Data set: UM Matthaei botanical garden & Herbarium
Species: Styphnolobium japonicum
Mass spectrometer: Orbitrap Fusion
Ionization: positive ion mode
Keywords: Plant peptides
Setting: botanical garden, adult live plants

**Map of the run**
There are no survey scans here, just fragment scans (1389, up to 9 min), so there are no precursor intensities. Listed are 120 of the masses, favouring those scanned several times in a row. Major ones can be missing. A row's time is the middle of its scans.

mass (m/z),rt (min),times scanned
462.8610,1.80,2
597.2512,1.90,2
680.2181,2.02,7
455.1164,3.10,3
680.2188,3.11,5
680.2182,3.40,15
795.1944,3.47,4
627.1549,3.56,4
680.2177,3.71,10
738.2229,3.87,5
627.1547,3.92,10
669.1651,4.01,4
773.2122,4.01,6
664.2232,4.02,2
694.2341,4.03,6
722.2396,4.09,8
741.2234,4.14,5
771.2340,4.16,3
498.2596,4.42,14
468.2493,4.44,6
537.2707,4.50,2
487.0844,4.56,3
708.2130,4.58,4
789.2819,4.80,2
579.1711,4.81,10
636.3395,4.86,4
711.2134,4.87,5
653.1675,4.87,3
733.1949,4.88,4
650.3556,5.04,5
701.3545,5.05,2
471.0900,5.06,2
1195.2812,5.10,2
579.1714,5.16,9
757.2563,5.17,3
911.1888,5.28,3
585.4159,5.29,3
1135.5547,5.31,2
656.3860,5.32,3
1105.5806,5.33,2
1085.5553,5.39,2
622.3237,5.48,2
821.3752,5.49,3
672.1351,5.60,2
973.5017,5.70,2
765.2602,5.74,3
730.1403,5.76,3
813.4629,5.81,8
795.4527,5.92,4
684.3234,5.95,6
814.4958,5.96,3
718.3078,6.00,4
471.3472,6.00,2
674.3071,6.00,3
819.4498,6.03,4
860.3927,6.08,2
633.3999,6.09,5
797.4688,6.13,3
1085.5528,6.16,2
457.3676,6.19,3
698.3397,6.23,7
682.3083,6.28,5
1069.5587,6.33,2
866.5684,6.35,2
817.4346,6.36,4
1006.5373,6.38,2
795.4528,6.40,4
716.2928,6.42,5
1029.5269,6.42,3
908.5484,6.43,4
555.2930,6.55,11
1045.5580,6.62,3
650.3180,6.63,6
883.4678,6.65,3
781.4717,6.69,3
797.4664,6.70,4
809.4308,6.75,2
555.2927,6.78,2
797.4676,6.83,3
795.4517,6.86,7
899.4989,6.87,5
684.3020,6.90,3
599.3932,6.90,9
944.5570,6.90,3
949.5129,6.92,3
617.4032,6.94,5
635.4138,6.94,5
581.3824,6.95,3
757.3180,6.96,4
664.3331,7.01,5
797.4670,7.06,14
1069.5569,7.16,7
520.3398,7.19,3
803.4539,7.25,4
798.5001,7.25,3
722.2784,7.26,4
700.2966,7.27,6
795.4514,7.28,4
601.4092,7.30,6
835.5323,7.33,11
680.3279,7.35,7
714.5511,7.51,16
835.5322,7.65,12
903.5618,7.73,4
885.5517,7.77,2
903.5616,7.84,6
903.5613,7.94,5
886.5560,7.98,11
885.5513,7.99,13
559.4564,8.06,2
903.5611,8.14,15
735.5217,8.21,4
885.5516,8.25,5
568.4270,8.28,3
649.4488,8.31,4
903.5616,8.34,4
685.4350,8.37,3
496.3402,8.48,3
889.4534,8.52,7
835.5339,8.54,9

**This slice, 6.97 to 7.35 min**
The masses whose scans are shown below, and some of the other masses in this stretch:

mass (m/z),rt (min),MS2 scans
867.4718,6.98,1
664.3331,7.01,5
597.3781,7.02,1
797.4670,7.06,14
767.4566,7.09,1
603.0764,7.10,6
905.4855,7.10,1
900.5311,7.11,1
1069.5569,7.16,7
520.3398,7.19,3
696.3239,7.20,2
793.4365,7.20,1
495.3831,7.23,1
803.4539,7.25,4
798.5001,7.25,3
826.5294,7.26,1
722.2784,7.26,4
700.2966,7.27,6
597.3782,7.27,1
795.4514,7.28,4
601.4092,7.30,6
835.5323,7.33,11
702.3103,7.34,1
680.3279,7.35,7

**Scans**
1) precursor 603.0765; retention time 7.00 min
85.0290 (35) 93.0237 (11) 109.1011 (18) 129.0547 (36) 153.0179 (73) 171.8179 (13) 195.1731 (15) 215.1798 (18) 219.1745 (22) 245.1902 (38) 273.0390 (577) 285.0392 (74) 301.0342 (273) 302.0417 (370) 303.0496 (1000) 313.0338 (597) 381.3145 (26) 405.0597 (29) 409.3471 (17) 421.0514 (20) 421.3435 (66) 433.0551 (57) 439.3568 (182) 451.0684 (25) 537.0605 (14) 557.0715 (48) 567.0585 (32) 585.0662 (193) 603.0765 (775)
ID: The ion is C30H19O14+. Class: Flavonoids.
Fragment ions: 153.0179 C7H5O4+; 273.0390 C14H9O6+; 285.0392 C15H9O6+; 301.0342 C15H9O7+; 302.0417 C15H10O7+•; 303.0496 C15H11O7+; 313.0338 C16H9O7+; 433.0551 C23H13O9+ loss of C7H6O5; 557.0715 C29H17O12+ loss of CH2O2; 585.0662 C30H17O13+ loss of H2O; 603.0765 C30H19O14+ (precursor)

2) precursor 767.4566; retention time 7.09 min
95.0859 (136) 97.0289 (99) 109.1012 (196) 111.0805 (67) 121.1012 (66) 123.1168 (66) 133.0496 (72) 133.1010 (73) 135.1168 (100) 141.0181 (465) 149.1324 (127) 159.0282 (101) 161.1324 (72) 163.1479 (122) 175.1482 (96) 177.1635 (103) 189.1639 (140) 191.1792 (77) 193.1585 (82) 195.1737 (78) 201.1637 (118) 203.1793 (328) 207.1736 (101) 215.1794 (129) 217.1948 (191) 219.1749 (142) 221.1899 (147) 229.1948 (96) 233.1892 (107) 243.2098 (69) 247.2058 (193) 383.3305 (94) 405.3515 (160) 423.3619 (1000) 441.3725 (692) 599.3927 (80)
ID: Likely Soyasaponin IV, CC1(C)CC(O)C2(C)CCC3(C)C(=CCC4C5(C)CCC(OC6OC(C(=O)O)C(O)C(O)C6OC6OCC(O)C(O)C6O)C(C)(CO)C5CCC43C)C2C1 or a close isomer (C41H66O13, [M+H]+).
Fragment ions: 95.0859 C7H11+; 97.0289 C5H5O2+; 109.1012 C8H13+; 111.0805 C7H11O+; 121.1012 C9H13+; 123.1168 C9H15+; 133.0496 C5H9O4+; 133.1010 C10H13+; 135.1168 C10H15+; 141.0181 C6H5O4+; 149.1324 C11H17+; 159.0282 C6H7O5+; 161.1324 C12H17+; 163.1479 C12H19+; 175.1482 C13H19+; 177.1635 C13H21+; 189.1639 C14H21+; 191.1792 C14H23+; 193.1585 C13H21O+; 201.1637 C15H21+; 203.1793 C15H23+; 215.1794 C16H23+; 217.1948 C16H25+; 219.1749 C15H23O+; 221.1899 C15H25O+; 229.1948 C17H25+; 247.2058 C17H27O+; 383.3305 C27H43O+; 405.3515 C30H45+; 423.3619 C30H47O+; 441.3725 C30H49O2+
Candidates for C41H66O13 [M+H]+, with the chance of each: Soyasaponin IV, CC1(C)CC(O)C2(C)CCC3(C)C(=CCC4C5(C)CCC(OC6OC(C(=O)O)C(O)C(O)C6OC6OCC(O)C(O)C6O)C(C)(CO)C5CCC43C)C2C1 30%; CC1(C)CC(O)C2(C)CCC3(C)C(=CCC4C5(C)CCC(OC6OC(C(=O)O)C(O)C(O)C6OC6OC(CO)C(O)C6O)C(C)(CO)C5CCC43C)C2C1 5%; not listed 65%

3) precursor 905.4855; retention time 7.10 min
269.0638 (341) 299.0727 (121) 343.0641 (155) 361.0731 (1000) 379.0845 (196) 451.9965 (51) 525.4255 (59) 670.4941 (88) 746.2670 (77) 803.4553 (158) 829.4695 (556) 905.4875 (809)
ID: Likely formula C46H74O16 ([M+Na]+, ion C46H74NaO16+).
Fragment ions: 269.0638 C10H14NaO7+; 343.0641 C12H16NaO10+; 379.0845 C12H20NaO12+; 803.4553 C42H68NaO13+ loss of C4H6O3; 829.4695 C44H70NaO13+ loss of C2H4O3; 905.4875 C46H74NaO16+ (precursor)

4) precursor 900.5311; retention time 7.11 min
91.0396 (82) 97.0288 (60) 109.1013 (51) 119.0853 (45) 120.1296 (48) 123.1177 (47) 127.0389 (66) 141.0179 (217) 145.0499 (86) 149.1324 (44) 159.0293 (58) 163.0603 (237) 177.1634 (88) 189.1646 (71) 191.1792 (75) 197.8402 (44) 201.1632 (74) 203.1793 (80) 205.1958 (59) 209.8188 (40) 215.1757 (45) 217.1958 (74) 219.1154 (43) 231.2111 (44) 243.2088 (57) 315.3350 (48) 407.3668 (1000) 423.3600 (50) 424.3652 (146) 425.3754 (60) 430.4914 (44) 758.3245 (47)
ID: Appears at about the same time as scan 3, and the two masses fit one molecule, C46H74O16, as [M+Na]+ there and [M+NH4]+ here. That would make the ion C46H78NO16+.
Fragment ions: 91.0396 C3H7O3+; 97.0288 C5H5O2+; 109.1013 C8H13+; 119.0853 C9H11+; 123.1177 C9H15+; 127.0389 C6H7O3+; 141.0179 C6H5O4+; 145.0499 C6H9O4+; 149.1324 C11H17+; 159.0293 C6H7O5+; 163.0603 C6H11O5+; 177.1634 C13H21+; 189.1646 C14H21+; 191.1792 C14H23+; 203.1793 C15H23+; 205.1958 C15H25+; 217.1958 C16H25+; 231.2111 C17H27+; 407.3668 C30H47+

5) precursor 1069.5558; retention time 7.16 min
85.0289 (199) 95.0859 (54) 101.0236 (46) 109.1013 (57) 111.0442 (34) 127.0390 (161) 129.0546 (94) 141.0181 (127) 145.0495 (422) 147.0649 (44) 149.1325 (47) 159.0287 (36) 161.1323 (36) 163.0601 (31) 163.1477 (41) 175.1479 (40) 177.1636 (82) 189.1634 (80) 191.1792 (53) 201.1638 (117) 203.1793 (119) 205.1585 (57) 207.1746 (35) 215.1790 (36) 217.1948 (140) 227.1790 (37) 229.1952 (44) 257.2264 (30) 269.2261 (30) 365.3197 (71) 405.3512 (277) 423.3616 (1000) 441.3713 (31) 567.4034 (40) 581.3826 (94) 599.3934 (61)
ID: Likely Soyasaponin bg, CC1=C(O)C(=O)CC(OC2CC(C)(C)CC3C4=CCC5C6(C)CCC(OC7OC(C(=O)O)C(O)C(O)C7OC7OC(CO)C(O)C(O)C7OC7OC(C)C(O)C(O)C7O)C(C)(CO)C6CCC5(C)C4(C)CCC23C)O1 or a close isomer (C54H84O21, [M+H]+).
Fragment ions: 85.0289 C4H5O2+; 95.0859 C7H11+; 101.0236 C4H5O3+; 109.1013 C8H13+; 127.0390 C6H7O3+; 129.0546 C6H9O3+; 141.0181 C6H5O4+; 145.0495 C6H9O4+; 147.0649 C6H11O4+; 149.1325 C11H17+; 163.1477 C12H19+; 177.1636 C13H21+; 189.1634 C14H21+; 191.1792 C14H23+; 201.1638 C15H21+; 203.1793 C15H23+; 205.1585 C14H21O+; 217.1948 C16H25+; 229.1952 C17H25+; 365.3197 C27H41+; 405.3512 C30H45+; 423.3616 C30H47O+; 599.3934 C36H55O7+
Candidates, with the chance of each: Soyasaponin bg, CC1=C(O)C(=O)CC(OC2CC(C)(C)CC3C4=CCC5C6(C)CCC(OC7OC(C(=O)O)C(O)C(O)C7OC7OC(CO)C(O)C(O)C7OC7OC(C)C(O)C(O)C7O)C(C)(CO)C6CCC5(C)C4(C)CCC23C)O1 as [M+H]+ 20%; Primulic acid, CC1OC(OC2C(OC3CCC4(C)C(CCC5(C)C4CC=C4C6CC(C)(C)CCC6(CO)C(O)CC45C)C3(C)C)OC(C(=O)O)C(OC3OC(COC4OC(CO)C(O)C(O)C4O)C(O)C(O)C3O)C2O)C(O)C(O)C1O as [M+H-2H2O]+ 3%; not listed 77%

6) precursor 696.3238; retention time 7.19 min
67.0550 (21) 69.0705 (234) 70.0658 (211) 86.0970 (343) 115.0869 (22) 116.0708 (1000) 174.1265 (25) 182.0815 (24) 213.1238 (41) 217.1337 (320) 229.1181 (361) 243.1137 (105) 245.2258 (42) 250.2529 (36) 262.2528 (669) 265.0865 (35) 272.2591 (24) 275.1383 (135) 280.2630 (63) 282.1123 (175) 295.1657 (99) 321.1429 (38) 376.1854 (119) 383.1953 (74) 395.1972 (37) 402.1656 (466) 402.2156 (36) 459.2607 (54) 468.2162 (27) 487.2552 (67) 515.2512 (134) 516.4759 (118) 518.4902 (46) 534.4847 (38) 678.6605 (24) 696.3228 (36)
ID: Best ion formula, uncertain: C35H46N5O10+.
Fragment ions: 69.0705 C5H9+; 70.0658 C4H8N+; 86.0970 C5H12N+; 116.0708 C5H10NO2+; 213.1238 C10H17N2O3+; 217.1337 C13H17N2O+; 229.1181 C10H17N2O4+; 243.1137 C14H15N2O2+; 262.2528 C18H32N+; 275.1383 C13H17N5O2+•; 282.1123 C17H16NO3+; 295.1657 C15H23N2O4+; 376.1854 C16H28N2O8+•; 402.1656 C20H24N3O6+; 515.2512 C26H35N4O7+ loss of C9H11NO3; 696.3228 C35H46N5O10+ (precursor)

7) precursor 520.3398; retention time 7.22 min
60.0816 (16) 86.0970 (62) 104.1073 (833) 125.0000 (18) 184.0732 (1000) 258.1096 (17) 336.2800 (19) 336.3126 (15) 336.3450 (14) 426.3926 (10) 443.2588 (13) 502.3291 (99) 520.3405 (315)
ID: Level 3: LPC 18:2 | C26H50NO7P | [M+H]+. The chain is known only by its carbons and double bonds.
Fragment ions: 86.0970 C5H12N+; 104.1073 C5H14NO+; 184.0732 C5H15NO4P+; 502.3291 C26H49NO6P+ loss of H2O; 520.3405 C26H51NO7P+ (precursor)

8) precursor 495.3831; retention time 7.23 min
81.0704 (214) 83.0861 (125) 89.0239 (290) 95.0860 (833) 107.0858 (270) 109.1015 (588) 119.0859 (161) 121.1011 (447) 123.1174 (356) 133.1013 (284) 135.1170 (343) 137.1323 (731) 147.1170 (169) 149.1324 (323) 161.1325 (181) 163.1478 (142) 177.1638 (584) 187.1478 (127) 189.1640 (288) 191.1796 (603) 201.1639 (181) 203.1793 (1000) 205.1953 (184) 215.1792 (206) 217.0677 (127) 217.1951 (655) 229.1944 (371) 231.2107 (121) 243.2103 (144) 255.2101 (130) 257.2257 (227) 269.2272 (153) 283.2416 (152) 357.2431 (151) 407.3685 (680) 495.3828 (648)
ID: Ranked ion formulas (unconfirmed): C33H51O3+ 0.86. Assuming C33H51O3+: assigned ions: 407.3685 C30H47+, 357.2431 C23H33O3+, 283.2416 C21H31+, 269.2272 C20H29+, 243.2103 C18H27+, 231.2107 C17H27+, 217.1951 C16H25+, 215.1792 C16H23+, 205.1953 C15H25+, 203.1793 C15H23+, 201.1639 C15H21+, 191.1796 C14H23+, 189.1640 C14H21+, 187.1478 C14H19+, 177.1638 C13H21+, 163.1478 C12H19+, 161.1325 C12H17+, 149.1324 C11H17+, 147.1170 C11H15+, 137.1323 C10H17+, 135.1170 C10H15+, 133.1013 C10H13+, 123.1174 C9H15+, 121.1011 C9H13+, 119.0859 C9H11+, 109.1015 C8H13+, 107.0858 C8H11+, 95.0860 C7H11+, 89.0239 C3H5O3+, 83.0861 C6H11+, 81.0704 C6H9+.

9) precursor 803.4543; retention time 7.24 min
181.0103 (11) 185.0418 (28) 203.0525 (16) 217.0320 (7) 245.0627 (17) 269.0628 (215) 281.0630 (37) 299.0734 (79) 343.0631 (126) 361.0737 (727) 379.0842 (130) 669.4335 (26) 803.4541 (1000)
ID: Tentatively CC1(C)CCC2(C)C(O)CC3(C)C(=CCC4C5(C)CCC(OC6OC(C(=O)O)C(O)C(O)C6OC6OC(CO)C(O)C(O)C6O)C(C)(C)C5CCC43C)C2C1 or a related isomer (C42H68O13, [M+Na]+).
Fragment ions: 269.0628 C10H14NaO7+; 281.0630 C11H14NaO7+; 299.0734 C11H16NaO8+; 343.0631 C12H16NaO10+; 361.0737 C12H18NaO11+; 379.0842 C12H20NaO12+; 803.4541 C42H68NaO13+ (precursor)

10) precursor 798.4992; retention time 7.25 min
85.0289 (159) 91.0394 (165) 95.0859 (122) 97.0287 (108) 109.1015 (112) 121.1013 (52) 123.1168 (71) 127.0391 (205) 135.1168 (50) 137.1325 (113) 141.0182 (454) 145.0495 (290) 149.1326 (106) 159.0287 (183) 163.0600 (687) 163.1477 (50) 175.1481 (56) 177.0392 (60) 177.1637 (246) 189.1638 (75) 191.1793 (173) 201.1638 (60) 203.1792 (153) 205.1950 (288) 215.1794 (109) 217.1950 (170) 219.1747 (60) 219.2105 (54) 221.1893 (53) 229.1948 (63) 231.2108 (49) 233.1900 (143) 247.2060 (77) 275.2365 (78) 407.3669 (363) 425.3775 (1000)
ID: Comes out with scan 9, and the two masses fit one molecule, C42H68O13, as [M+Na]+ there and [M+NH4]+ here. So this ion is probably C42H72NO13+.
Fragment ions: 85.0289 C4H5O2+; 91.0394 C3H7O3+; 95.0859 C7H11+; 97.0287 C5H5O2+; 109.1015 C8H13+; 121.1013 C9H13+; 123.1168 C9H15+; 127.0391 C6H7O3+; 135.1168 C10H15+; 137.1325 C10H17+; 141.0182 C6H5O4+; 145.0495 C6H9O4+; 149.1326 C11H17+; 159.0287 C6H7O5+; 163.0600 C6H11O5+; 163.1477 C12H19+; 175.1481 C13H19+; 177.0392 C6H9O6+; 177.1637 C13H21+; 189.1638 C14H21+; 191.1793 C14H23+; 201.1638 C15H21+; 203.1792 C15H23+; 205.1950 C15H25+; 215.1794 C16H23+; 217.1950 C16H25+; 219.1747 C15H23O+; 219.2105 C16H27+; 229.1948 C17H25+; 231.2108 C17H27+; 233.1900 C16H25O+; 247.2060 C17H27O+; 275.2365 C19H31O+; 407.3669 C30H47+; 425.3775 C30H49O+
Candidates for C42H68O13 [M+NH4]+, with the chance of each: Azukisaponin I, CC1(C)CC(O)C2(C)CCC3(C)C(=CCC4C5(C)CCC(OC6OC(C(=O)O)C(O)C(O)C6OC6OC(CO)C(O)C(O)C6O)C(C)(C)C5CCC43C)C2C1 20%; CC1(C)CCC2(C)C(O)CC3(C)C(=CCC4C5(C)CCC(OC6OC(C(=O)O)C(O)C(O)C6OC6OC(CO)C(O)C(O)C6O)C(C)(C)C5CCC43C)C2C1 5%; CC1(C)CCC2(CO)CCC3(C)C(=CCC4C5(C)CCC(OC6OC(C(=O)O)C(O)C(OC7OC(CO)C(O)C(O)C7O)C6O)C(C)(C)C5CCC43C)C2C1 (in silico) 3%; not listed 72%

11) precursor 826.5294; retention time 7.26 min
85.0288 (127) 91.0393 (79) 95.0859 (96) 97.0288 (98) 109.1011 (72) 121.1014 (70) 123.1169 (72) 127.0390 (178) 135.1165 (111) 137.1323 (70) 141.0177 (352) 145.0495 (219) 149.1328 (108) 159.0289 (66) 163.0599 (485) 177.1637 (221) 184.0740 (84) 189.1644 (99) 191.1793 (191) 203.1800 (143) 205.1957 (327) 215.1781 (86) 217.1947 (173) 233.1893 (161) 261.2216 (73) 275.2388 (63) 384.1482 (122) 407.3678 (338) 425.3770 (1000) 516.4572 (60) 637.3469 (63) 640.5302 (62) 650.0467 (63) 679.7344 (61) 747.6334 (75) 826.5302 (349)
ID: Likely formula C44H72O13 ([M+NH4]+, ion C44H76NO13+).
Fragment ions: 85.0288 C4H5O2+; 91.0393 C3H7O3+; 95.0859 C7H11+; 97.0288 C5H5O2+; 109.1011 C8H13+; 121.1014 C9H13+; 123.1169 C9H15+; 127.0390 C6H7O3+; 135.1165 C10H15+; 137.1323 C10H17+; 141.0177 C6H5O4+; 145.0495 C6H9O4+; 149.1328 C11H17+; 159.0289 C6H7O5+; 163.0599 C6H11O5+; 177.1637 C13H21+; 189.1644 C14H21+; 191.1793 C14H23+; 203.1800 C15H23+; 205.1957 C15H25+; 217.1947 C16H25+; 261.2216 C18H29O+; 407.3678 C30H47+; 640.5302 C41H70NO4+ loss of C3H6O9; 826.5302 C44H76NO13+ (precursor)
Candidates for C44H72O13 [M+NH4]+, with the chance of each: CCOC(=O)C1OC(OC2CCC3(C)C(CCC4(C)C3CC=C3C5CC(C)(C)CC(O)C5(C)CCC34C)C2(C)C)C(OC2OC(CO)C(O)C(O)C2O)C(O)C1O 38%; not listed 62%

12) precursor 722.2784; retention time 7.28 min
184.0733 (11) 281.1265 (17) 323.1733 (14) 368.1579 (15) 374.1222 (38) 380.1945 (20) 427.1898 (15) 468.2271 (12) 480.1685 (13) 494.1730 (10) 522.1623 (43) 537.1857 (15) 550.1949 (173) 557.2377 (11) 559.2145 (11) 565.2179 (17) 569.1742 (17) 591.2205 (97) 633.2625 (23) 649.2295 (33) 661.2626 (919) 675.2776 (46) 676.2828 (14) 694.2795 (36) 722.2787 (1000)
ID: Likely formula C37H41N5O9 ([M+Na]+, ion C37H41N5NaO9+). Class: Carboxylic acids and derivatives. This ion alone may not settle the call.
Fragment ions: 661.2626 C36H38N4NaO7+ loss of CH3NO2; 722.2787 C37H41N5NaO9+ (precursor)

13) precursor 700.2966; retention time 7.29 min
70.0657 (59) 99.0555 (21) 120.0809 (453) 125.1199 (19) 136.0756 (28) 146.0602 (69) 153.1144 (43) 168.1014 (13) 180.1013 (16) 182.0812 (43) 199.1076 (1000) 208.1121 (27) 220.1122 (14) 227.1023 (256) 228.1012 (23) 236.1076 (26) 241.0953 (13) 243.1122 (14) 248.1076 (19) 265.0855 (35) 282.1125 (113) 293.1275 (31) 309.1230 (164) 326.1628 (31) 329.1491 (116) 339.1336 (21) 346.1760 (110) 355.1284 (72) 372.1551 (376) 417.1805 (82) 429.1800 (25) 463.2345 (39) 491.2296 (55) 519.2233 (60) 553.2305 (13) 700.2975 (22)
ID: Appears at about the same time as scan 12, and together they fit one molecule, C37H41N5O9, as [M+Na]+ there and [M+H]+ here. The ion is then C37H42N5O9+.
Fragment ions: 70.0657 C4H8N+; 120.0809 C8H10N+; 146.0602 C9H8NO+; 153.1144 C7H13N4+; 182.0812 C9H12NO3+; 199.1076 C9H15N2O3+; 227.1023 C10H15N2O4+; 282.1125 C17H16NO3+; 346.1760 C18H24N3O4+; 372.1551 C19H22N3O5+; 519.2233 C28H31N4O6+ loss of C9H11NO3; 700.2975 C37H42N5O9+ (precursor)

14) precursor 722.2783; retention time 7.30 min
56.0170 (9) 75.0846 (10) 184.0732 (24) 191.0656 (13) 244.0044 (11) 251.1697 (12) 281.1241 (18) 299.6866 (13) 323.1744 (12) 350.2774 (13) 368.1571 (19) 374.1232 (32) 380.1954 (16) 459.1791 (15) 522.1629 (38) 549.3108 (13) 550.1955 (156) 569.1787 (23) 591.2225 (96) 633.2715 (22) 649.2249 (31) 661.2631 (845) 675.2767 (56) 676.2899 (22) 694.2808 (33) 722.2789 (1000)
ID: Likely formula C37H41N5O9 ([M+Na]+, ion C37H41N5NaO9+). Class: Carboxylic acids and derivatives. This ion alone may not settle the call.
Fragment ions: 591.2225 C32H32N4NaO6+ loss of C5H9NO3; 661.2631 C36H38N4NaO7+ loss of CH3NO2; 722.2789 C37H41N5NaO9+ (precursor)

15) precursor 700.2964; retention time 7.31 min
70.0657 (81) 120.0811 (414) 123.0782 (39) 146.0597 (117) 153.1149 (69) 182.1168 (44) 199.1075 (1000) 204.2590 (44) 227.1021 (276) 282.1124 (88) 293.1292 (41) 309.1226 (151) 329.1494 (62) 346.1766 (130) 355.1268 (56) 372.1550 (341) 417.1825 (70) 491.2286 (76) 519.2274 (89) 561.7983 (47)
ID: Comes out with scan 12, and together they fit one molecule, C37H41N5O9, as [M+Na]+ there and [M+H]+ here. The ion is then C37H42N5O9+.
Fragment ions: 70.0657 C4H8N+; 120.0811 C8H10N+; 146.0597 C9H8NO+; 199.1075 C9H15N2O3+; 227.1021 C8H13N5O3+•; 282.1124 C17H16NO3+; 293.1292 C18H17N2O2+; 329.1494 C18H21N2O4+; 346.1766 C18H24N3O4+; 372.1550 C19H22N3O5+; 417.1825 C25H25N2O4+

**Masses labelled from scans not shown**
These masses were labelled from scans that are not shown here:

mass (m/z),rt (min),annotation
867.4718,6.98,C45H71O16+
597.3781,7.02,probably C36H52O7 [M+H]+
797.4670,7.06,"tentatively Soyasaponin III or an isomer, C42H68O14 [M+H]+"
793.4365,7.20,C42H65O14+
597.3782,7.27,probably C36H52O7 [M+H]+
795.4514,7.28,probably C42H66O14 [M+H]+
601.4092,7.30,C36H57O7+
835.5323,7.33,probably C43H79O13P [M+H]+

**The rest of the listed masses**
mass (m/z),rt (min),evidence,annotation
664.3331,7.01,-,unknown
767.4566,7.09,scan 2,"likely Soyasaponin IV or an isomer, C41H66O13 [M+H]+"
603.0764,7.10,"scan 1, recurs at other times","C30H19O14+ (perhaps background, or a peak's tail)"
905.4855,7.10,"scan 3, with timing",probably [M+Na]+ of the molecule that gives 900.5311 (C46H74O16)
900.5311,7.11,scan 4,probably C46H74O16 [M+NH4]+
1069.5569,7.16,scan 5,"likely Soyasaponin bg or an isomer, C54H84O21 [M+H]+"
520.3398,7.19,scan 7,"LPC 18:2, C26H50NO7P [M+H]+"
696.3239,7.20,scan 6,tentatively C35H46N5O10+
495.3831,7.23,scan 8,unknown
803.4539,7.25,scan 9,"tentatively CC1(C)CCC2(C)C(O)CC3(C)C(=CCC4C5(C)CCC(OC6OC(C(=O)O)C(O)C(O)C6OC6OC(CO)C(O)C(O)C6O)C(C)(C)C5CCC43C)C2C1 or an isomer, C42H68O13 [M+Na]+"
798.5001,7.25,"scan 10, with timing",probably [M+NH4]+ of the molecule that gives 803.4539 (C42H68O13)
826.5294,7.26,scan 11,probably C44H72O13 [M+NH4]+
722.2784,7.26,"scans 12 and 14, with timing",probably [M+Na]+ of the molecule that gives 700.2966 (C37H41N5O9)
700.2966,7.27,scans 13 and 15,probably C37H41N5O9 [M+H]+
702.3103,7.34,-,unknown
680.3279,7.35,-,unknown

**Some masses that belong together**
- At 7.11 min, 2 masses probably come from one molecule, C46H74O16: 900.5311 [M+NH4]+ and 905.4855 [M+Na]+.
- At 7.25 min, 2 masses probably come from one molecule, tentatively CC1(C)CCC2(C)C(O)CC3(C)C(=CCC4C5(C)CCC(OC6OC(C(=O)O)C(O)C(O)C6OC6OC(CO)C(O)C(O)C6O)C(C)(C)C5CCC43C)C2C1 or an isomer (C42H68O13): 803.4539 [M+Na]+ and 798.5001 [M+NH4]+.
- At 7.27 min, 2 masses probably come from one molecule, C37H41N5O9: 700.2966 [M+H]+ and 722.2784 [M+Na]+.